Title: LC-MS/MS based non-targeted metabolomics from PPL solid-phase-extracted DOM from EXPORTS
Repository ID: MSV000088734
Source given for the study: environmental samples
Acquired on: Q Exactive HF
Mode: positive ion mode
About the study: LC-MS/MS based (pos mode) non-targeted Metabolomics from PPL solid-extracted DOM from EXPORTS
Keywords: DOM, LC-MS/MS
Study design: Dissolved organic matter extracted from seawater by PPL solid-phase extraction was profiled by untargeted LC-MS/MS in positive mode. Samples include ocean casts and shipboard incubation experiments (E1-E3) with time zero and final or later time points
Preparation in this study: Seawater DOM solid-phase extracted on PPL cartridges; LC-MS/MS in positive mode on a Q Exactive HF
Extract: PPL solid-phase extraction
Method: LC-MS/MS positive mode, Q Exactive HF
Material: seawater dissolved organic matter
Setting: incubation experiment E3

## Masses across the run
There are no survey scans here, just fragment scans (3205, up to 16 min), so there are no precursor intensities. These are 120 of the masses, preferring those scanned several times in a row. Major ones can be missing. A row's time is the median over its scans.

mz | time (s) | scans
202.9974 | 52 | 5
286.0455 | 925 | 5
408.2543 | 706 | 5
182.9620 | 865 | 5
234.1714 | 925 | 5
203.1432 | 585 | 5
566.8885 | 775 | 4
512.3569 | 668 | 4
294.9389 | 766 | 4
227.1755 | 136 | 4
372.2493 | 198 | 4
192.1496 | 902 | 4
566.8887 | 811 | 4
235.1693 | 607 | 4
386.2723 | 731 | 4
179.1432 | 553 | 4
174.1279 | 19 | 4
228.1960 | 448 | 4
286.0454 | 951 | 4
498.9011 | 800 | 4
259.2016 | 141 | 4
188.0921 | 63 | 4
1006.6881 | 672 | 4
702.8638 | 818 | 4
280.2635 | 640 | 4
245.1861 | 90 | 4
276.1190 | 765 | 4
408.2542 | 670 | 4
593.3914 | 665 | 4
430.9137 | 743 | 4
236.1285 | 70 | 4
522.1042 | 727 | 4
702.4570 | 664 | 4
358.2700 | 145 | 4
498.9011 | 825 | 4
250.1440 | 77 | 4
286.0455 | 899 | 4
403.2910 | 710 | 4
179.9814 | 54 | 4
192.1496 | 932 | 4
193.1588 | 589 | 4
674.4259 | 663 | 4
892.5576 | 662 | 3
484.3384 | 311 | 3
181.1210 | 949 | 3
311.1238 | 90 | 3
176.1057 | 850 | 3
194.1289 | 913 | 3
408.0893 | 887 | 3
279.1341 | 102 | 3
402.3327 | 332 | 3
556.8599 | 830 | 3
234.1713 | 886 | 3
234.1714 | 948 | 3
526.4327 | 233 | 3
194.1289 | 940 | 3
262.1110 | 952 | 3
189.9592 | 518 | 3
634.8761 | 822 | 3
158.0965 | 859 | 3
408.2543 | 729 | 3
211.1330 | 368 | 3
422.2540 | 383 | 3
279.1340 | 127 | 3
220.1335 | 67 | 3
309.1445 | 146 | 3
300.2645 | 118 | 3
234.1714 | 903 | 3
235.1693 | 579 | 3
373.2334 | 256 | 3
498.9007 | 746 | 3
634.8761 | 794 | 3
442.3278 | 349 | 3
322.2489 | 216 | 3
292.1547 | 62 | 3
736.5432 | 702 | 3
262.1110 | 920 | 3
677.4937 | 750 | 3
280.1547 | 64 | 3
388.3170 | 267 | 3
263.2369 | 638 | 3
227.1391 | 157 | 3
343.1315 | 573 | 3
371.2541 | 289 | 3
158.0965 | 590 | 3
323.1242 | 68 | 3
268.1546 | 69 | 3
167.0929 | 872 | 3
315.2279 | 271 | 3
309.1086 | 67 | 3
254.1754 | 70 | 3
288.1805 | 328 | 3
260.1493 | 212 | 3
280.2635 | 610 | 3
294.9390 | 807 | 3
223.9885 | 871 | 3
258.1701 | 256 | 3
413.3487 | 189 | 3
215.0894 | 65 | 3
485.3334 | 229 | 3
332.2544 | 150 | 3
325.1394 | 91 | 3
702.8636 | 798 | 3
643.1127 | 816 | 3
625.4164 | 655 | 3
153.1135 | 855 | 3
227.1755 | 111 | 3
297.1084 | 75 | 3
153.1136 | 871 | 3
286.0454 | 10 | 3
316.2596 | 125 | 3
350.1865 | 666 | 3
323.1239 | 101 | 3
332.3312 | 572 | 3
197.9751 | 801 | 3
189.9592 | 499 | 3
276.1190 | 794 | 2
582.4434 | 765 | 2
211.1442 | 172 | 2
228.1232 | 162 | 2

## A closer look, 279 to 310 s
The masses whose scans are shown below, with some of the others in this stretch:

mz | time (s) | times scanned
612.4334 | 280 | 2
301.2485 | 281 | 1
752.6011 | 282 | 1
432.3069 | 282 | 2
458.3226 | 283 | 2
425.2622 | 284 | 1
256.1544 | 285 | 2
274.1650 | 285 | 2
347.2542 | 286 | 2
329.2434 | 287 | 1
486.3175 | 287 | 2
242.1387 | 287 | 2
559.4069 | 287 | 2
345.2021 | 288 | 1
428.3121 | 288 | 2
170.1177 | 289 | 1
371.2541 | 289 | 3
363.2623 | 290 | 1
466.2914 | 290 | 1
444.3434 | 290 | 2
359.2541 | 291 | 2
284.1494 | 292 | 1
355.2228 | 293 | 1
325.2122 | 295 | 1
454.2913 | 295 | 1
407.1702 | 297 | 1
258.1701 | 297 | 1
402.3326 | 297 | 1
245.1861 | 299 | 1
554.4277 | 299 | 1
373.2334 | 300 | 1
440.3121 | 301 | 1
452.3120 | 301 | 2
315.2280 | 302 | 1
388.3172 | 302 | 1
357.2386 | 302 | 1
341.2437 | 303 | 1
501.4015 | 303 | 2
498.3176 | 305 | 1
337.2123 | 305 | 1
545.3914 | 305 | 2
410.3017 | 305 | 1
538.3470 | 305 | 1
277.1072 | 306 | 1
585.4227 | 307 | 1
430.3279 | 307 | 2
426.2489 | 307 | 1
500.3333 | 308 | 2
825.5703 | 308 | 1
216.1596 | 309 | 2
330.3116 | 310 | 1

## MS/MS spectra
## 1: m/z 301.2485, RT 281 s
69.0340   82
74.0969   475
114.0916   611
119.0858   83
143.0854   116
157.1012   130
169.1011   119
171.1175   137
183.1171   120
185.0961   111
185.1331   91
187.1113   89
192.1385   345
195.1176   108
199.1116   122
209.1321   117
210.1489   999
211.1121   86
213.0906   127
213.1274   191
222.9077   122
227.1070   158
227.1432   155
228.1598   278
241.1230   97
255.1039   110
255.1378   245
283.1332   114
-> Tentative composition C16H33N2O3+. Some main peaks are unassigned, so the spectrum may be mixed.

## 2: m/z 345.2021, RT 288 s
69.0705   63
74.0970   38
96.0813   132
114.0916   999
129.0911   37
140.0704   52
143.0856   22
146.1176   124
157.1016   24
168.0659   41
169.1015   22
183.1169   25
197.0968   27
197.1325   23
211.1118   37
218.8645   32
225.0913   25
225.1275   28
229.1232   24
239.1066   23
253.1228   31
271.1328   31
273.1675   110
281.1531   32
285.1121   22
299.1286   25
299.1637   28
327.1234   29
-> Ion C16H29N2O6+, likely [M+H]+ of C16H28N2O6; structure open.
Possible structures for C16H28N2O6 [M+H]+ (probability): COC(=O)CCCCCNC(=O)C(=O)NCCCCCC(=O)OC (in silico), p=0.17; none of these, p=0.83
Peak assignments: 168.0659 C8H10NO3+; 146.1176 C7H16NO2+; 140.0704 C7H10NO2+; 114.0916 C6H12NO+; 96.0813 C6H10N+; 69.0705 C5H9+

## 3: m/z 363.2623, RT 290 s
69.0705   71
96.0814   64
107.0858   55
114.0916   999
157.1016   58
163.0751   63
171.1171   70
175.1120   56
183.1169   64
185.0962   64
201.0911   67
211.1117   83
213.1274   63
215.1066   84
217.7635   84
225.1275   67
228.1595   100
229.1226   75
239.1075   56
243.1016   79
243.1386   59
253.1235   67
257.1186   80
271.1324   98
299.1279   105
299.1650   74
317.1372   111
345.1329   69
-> Low-mass fragments fit 157.1016 C12H13+, 114.0916 C6H12NO+, 107.0858 C8H11+, 96.0814 C6H10N+, 69.0705 C5H9+. No formula scored well. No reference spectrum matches.

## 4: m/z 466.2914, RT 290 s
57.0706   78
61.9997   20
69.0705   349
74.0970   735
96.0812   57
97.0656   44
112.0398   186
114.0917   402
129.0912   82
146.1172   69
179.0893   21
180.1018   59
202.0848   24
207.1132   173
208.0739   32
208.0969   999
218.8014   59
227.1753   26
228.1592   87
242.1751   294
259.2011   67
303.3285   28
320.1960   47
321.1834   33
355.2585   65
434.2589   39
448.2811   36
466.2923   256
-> Low-mass fragments fit 129.0912 C7H13O2+, 114.0917 C6H12NO+, 112.0398 C5H6NO2+, 96.0812 C6H10N+, 74.0970 C4H12N+, 69.0705 C5H9+, 57.0706 C4H9+. No formula scored well. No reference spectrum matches.

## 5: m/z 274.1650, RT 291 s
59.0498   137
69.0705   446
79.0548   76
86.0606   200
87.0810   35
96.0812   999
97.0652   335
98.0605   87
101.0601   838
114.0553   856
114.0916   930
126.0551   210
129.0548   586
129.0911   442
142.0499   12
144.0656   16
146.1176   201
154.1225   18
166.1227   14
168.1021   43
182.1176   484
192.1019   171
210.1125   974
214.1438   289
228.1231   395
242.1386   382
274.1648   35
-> Ion C13H24NO5+, likely [M+H]+ of C13H23NO5; structure open. Class: Fatty Acyls.
Possible structures for C13H23NO5 [M+H]+ (probability): COC(=O)CCCCCNC(=O)CCCC(=O)OC (in silico), p=0.11; 6-[(6-methoxy-6-oxohexyl)amino]-6-oxohexanoic acid, COC(=O)CCCCCNC(=O)CCCCC(=O)O, p=0.04; none of these, p=0.85
Peak assignments: 274.1648 precursor; 242.1386 C12H20NO4+ loss of CH4O; 228.1231 C11H18NO4+ loss of C2H6O; 214.1438 C11H20NO3+ loss of C2H4O2; 210.1125 C11H16NO3+; 192.1019 C11H14NO2+; 182.1176 C10H16NO2+ loss of C3H8O3; 168.1021 C9H14NO2+; 146.1176 C7H16NO2+; 129.0911 C7H13O2+; 129.0548 C6H9O3+; 126.0551 C6H8NO2+; 114.0916 C6H12NO+; 114.0553 C5H8NO2+; 101.0601 C5H9O2+; 98.0605 C5H8NO+; 97.0652 C6H9O+; 96.0812 C6H10N+; 86.0606 C4H8NO+; 79.0548 C6H7+; 69.0705 C5H9+; 59.0498 C3H7O+

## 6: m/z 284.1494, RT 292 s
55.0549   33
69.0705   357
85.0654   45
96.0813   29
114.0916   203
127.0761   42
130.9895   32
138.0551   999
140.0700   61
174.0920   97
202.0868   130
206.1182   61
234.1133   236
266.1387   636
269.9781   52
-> The ion is C14H22NO5+.
Peak assignments: 266.1387 C14H20NO4+ loss of H2O; 234.1133 C13H16NO3+; 206.1182 C12H16NO2+ loss of C2H6O3; 202.0868 C12H12NO2+; 174.0920 C11H12NO+; 138.0551 C7H8NO2+; 127.0761 C7H11O2+; 114.0916 C6H12NO+; 85.0654 C5H9O+; 69.0705 C5H9+

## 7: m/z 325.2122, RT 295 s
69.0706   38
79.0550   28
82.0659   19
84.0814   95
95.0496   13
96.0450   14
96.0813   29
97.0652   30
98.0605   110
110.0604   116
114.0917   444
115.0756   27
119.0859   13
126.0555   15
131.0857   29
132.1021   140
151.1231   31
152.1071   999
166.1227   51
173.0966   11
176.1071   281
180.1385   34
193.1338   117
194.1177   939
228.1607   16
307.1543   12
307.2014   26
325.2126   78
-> The ion is C17H29N2O4+.
Peak assignments: 325.2126 precursor; 194.1177 C11H16NO2+; 193.1338 C11H17N2O+; 176.1071 C11H14NO+; 166.1227 C10H16NO+; 152.1071 C9H14NO+; 132.1021 C6H14NO2+; 114.0917 C6H12NO+; 110.0604 C6H8NO+; 98.0605 C5H8NO+; 84.0814 C5H10N+

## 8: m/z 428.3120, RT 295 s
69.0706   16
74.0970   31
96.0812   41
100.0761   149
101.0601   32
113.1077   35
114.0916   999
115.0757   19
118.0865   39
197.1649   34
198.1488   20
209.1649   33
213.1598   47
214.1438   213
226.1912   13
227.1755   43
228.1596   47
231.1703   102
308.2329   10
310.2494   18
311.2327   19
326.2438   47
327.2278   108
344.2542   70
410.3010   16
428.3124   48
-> Ion C22H42N3O5+, likely [M+H]+ of C22H41N3O5; structure open. Class: Fatty Acyls.
Peak assignments: 428.3124 precursor; 231.1703 C11H23N2O3+; 228.1596 C12H22NO3+; 227.1755 C12H23N2O2+; 214.1438 C11H20NO3+; 213.1598 C11H21N2O2+; 114.0916 C6H12NO+; 100.0761 C5H10NO+; 96.0812 C6H10N+

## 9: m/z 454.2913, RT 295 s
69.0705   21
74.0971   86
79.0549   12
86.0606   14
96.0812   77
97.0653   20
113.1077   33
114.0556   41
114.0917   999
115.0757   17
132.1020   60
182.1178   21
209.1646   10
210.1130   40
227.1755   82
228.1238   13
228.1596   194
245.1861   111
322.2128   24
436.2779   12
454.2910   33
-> Tentative composition C23H40N3O6+.
Peak assignments: 454.2910 precursor; 245.1861 C12H25N2O3+; 228.1596 C12H22NO3+; 227.1755 C12H23N2O2+; 132.1020 C6H14NO2+; 114.0917 C6H12NO+; 114.0556 C5H8NO2+; 96.0812 C6H10N+; 74.0971 C4H12N+

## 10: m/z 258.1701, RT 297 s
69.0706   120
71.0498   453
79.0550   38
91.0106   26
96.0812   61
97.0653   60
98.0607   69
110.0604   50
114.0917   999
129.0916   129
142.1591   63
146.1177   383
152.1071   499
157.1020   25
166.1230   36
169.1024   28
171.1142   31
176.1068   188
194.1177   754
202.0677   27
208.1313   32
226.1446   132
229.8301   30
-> Ion C13H24NO4+, likely [M+H]+ of C13H23NO4; structure open.
Peak assignments: 226.1446 C12H20NO3+ loss of CH4O; 194.1177 C11H16NO2+; 176.1068 C11H14NO+; 152.1071 C9H14NO+; 146.1177 C7H16NO2+; 142.1591 C9H20N+; 129.0916 C7H13O2+; 114.0917 C6H12NO+; 110.0604 C6H8NO+; 98.0607 C5H8NO+; 97.0653 C6H9O+; 96.0812 C6H10N+; 71.0498 C4H7O+; 69.0706 C5H9+

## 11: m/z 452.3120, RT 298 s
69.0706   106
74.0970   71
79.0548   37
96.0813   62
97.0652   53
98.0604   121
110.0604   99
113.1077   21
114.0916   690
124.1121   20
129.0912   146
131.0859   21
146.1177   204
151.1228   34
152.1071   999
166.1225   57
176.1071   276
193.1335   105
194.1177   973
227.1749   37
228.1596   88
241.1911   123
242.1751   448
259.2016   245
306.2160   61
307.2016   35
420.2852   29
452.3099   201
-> Ion C24H42N3O5+, likely [M+H]+ of C24H41N3O5; structure open.
Peak assignments: 452.3099 precursor; 259.2016 C13H27N2O3+; 242.1751 C13H24NO3+; 241.1911 C13H25N2O2+; 228.1596 C12H22NO3+; 194.1177 C11H16NO2+; 193.1335 C11H17N2O+; 176.1071 C11H14NO+; 166.1225 C10H16NO+; 152.1071 C9H14NO+; 146.1177 C7H16NO2+; 129.0912 C7H13O2+; 114.0916 C6H12NO+; 110.0604 C6H8NO+; 98.0604 C5H8NO+; 97.0652 C6H9O+; 96.0813 C6H10N+; 74.0970 C4H12N+; 69.0706 C5H9+

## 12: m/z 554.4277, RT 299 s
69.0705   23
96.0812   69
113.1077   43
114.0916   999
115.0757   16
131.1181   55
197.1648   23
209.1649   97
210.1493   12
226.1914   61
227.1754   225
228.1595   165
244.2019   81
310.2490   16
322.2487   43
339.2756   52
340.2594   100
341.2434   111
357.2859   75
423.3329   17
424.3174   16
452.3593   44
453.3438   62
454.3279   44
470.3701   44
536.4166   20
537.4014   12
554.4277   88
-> Ion C29H56N5O5+, likely [M+H]+ of C29H55N5O5; structure open.
Peak assignments: 554.4277 precursor; 454.3279 C24H44N3O5+; 453.3438 C24H45N4O4+; 341.2434 C16H31N5O3+•; 339.2756 C18H35N4O2+; 244.2019 C12H26N3O2+; 228.1595 C12H22NO3+; 227.1754 C12H23N2O2+; 226.1914 C12H24N3O+; 209.1649 C12H21N2O+; 131.1181 C6H15N2O+; 114.0916 C6H12NO+; 113.1077 C6H13N2+; 96.0812 C6H10N+

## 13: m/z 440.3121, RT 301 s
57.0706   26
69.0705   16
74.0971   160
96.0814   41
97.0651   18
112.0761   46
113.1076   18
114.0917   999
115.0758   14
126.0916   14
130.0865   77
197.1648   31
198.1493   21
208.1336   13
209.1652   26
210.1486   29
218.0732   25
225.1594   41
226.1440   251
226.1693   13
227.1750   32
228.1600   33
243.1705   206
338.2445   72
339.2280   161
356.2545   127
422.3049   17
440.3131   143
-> The ion is C23H42N3O5+.
Peak assignments: 440.3131 precursor; 356.2545 C18H34N3O4+ loss of C5H8O; 339.2280 C18H31N2O4+; 338.2445 C18H32N3O3+; 243.1705 C12H23N2O3+; 226.1440 C12H20NO3+; 130.0865 C6H12NO2+; 114.0917 C6H12NO+; 112.0761 C6H10NO+; 96.0814 C6H10N+; 74.0971 C4H12N+

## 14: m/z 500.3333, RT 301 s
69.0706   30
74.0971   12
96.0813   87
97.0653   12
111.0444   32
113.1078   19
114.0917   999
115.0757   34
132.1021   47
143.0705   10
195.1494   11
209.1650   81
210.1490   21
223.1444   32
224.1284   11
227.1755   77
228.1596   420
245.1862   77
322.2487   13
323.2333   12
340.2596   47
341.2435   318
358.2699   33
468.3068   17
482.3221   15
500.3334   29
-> Ion C25H46N3O7+, likely [M+H]+ of C25H45N3O7; structure open. Class: Fatty Acyls.
Possible structures for C25H45N3O7 [M+H]+ (probability): COC(=O)CCCCC(=O)NCCCCCC(=O)NCCCCCC(=O)NCCCCCC(=O)O (in silico), p=0.13; none of these, p=0.87
Peak assignments: 500.3334 precursor; 340.2596 C18H34N3O3+; 245.1862 C12H25N2O3+; 228.1596 C12H22NO3+; 227.1755 C12H23N2O2+; 209.1650 C12H21N2O+; 132.1021 C6H14NO2+; 114.0917 C6H12NO+; 96.0813 C6H10N+

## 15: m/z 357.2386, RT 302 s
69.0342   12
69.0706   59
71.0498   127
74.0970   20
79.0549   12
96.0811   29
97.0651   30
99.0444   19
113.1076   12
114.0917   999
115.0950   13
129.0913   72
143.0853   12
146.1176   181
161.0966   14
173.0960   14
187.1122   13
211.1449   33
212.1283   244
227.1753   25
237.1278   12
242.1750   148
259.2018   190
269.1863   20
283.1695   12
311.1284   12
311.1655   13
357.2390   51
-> Ion C18H33N2O5+, likely [M+H]+ of C18H32N2O5; structure open.
Possible structures for C18H32N2O5 [M+H]+ (probability): COC(=O)CCCCCNC(=O)CCCCCNC(=O)CCC(C)=O (in silico), p=0.10; none of these, p=0.90
Peak assignments: 357.2390 precursor; 259.2018 C13H27N2O3+ loss of C5H6O2; 242.1750 C13H24NO3+; 212.1283 C11H18NO3+; 146.1176 C7H16NO2+; 129.0913 C7H13O2+; 114.0917 C6H12NO+; 71.0498 C4H7O+; 69.0706 C5H9+

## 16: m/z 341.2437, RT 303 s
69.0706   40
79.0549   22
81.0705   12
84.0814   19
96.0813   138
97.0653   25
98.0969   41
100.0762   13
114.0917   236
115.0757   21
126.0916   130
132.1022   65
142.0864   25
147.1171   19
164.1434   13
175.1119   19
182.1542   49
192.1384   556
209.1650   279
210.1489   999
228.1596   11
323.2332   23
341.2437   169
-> The ion is C18H33N2O4+.
Peak assignments: 341.2437 precursor; 210.1489 C12H20NO2+; 209.1650 C12H21N2O+; 192.1384 C12H18NO+; 182.1542 C11H20NO+; 132.1022 C6H14NO2+; 126.0916 C7H12NO+; 114.0917 C6H12NO+; 98.0969 C6H12N+; 96.0813 C6H10N+; 69.0706 C5H9+

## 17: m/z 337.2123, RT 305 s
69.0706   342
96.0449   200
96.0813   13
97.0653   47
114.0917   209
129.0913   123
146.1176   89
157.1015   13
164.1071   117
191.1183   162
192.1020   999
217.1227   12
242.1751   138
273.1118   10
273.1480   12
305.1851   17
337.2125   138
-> The ion is C18H29N2O4+.
Peak assignments: 337.2125 precursor; 242.1751 C13H24NO3+ loss of C5H5NO; 192.1020 C11H14NO2+; 191.1183 C11H15N2O+; 164.1071 C10H14NO+; 146.1176 C7H16NO2+; 129.0913 C7H13O2+; 114.0917 C6H12NO+; 97.0653 C6H9O+; 96.0449 C5H6NO+; 69.0706 C5H9+

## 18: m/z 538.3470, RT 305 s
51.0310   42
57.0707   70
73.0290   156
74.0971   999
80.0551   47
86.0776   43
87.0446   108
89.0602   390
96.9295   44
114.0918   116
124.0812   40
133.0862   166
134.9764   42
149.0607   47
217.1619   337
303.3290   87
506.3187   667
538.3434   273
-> Low-mass fragments fit 133.0862 C6H13O3+, 114.0918 C6H12NO+, 89.0602 C4H9O2+, 87.0446 C4H7O2+, 74.0971 C4H12N+, 73.0290 C3H5O2+. Often a marker: 133.0862 (polyethylene glycol unit), 89.0602 (polyethylene glycol unit); isomers are possible. No formula scored well. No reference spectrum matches.

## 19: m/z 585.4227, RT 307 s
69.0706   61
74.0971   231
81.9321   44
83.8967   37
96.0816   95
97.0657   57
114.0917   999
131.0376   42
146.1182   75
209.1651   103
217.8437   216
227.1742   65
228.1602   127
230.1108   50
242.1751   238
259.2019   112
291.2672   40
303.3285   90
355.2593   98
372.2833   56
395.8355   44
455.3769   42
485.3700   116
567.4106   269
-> Ion C30H57N4O7+, likely [M+H]+ of C30H56N4O7; structure open.
Possible structures for C30H56N4O7 [M+H]+ (probability): COC(=O)CCCCCNC(=O)CCCCCNC(=O)CCCCCNC(=O)CCCCCNC(=O)OC(C)(C)C, p=0.27; none of these, p=0.73
Peak assignments: 485.3700 C25H49N4O5+; 455.3769 C28H47N4O+; 355.2593 C19H35N2O4+; 259.2019 C13H27N2O3+; 242.1751 C13H24NO3+; 228.1602 C12H22NO3+; 209.1651 C12H21N2O+; 146.1182 C7H16NO2+; 114.0917 C6H12NO+; 97.0657 C6H9O+; 96.0816 C6H10N+; 74.0971 C4H12N+; 69.0706 C5H9+

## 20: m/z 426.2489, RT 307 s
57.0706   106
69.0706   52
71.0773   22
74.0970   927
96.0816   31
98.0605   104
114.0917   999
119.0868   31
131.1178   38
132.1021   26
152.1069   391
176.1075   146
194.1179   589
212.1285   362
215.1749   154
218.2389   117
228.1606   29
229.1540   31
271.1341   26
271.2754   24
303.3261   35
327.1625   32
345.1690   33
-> Candidate ion formulas, none certain: C22H36NO7+ 0.77. Under C22H36NO7+: fragments: 212.1285 C11H18NO3+, 194.1179 C11H16NO2+, 176.1075 C11H14NO+, 152.1069 C9H14NO+, 69.0706 C5H9+, 57.0706 C4H9+. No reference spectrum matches.

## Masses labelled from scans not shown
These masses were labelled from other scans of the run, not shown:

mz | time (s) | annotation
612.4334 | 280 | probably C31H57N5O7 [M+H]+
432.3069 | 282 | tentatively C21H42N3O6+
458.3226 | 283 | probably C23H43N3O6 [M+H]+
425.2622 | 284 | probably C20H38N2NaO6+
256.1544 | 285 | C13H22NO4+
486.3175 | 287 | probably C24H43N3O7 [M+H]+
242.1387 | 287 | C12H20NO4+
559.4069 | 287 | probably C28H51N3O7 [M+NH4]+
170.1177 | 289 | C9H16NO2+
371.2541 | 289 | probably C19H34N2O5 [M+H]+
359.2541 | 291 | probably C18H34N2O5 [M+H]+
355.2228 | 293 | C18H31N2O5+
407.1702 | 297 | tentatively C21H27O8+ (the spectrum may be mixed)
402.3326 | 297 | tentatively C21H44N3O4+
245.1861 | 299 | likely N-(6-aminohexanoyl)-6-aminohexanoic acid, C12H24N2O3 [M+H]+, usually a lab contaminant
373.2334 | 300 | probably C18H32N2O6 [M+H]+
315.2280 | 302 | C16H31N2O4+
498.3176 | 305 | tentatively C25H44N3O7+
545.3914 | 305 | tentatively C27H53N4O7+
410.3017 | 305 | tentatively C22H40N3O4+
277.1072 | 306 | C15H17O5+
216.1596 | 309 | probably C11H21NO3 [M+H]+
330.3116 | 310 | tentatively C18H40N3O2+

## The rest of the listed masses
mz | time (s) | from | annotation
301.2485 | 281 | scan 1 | tentatively C16H33N2O3+ (the spectrum may be mixed)
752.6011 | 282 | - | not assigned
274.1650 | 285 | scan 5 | probably C13H23NO5 [M+H]+
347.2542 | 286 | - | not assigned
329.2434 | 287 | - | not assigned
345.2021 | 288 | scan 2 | probably C16H28N2O6 [M+H]+
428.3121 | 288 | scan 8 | probably C22H41N3O5 [M+H]+
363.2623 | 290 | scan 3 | not assigned
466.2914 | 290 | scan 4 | not assigned
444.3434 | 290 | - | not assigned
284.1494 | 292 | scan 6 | C14H22NO5+
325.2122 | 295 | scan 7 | C17H29N2O4+
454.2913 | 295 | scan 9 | tentatively C23H40N3O6+
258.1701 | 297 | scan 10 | probably C13H23NO4 [M+H]+
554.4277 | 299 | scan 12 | probably C29H55N5O5 [M+H]+
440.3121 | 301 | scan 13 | C23H42N3O5+
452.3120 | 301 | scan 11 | probably C24H41N3O5 [M+H]+
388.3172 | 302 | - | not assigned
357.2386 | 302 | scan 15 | probably C18H32N2O5 [M+H]+
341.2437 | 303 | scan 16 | C18H33N2O4+
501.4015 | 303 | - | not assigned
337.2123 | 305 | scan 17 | C18H29N2O4+
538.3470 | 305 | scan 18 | not assigned
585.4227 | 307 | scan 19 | probably C30H56N4O7 [M+H]+
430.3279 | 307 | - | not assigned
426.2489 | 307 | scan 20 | not assigned
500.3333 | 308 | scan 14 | probably C25H45N3O7 [M+H]+
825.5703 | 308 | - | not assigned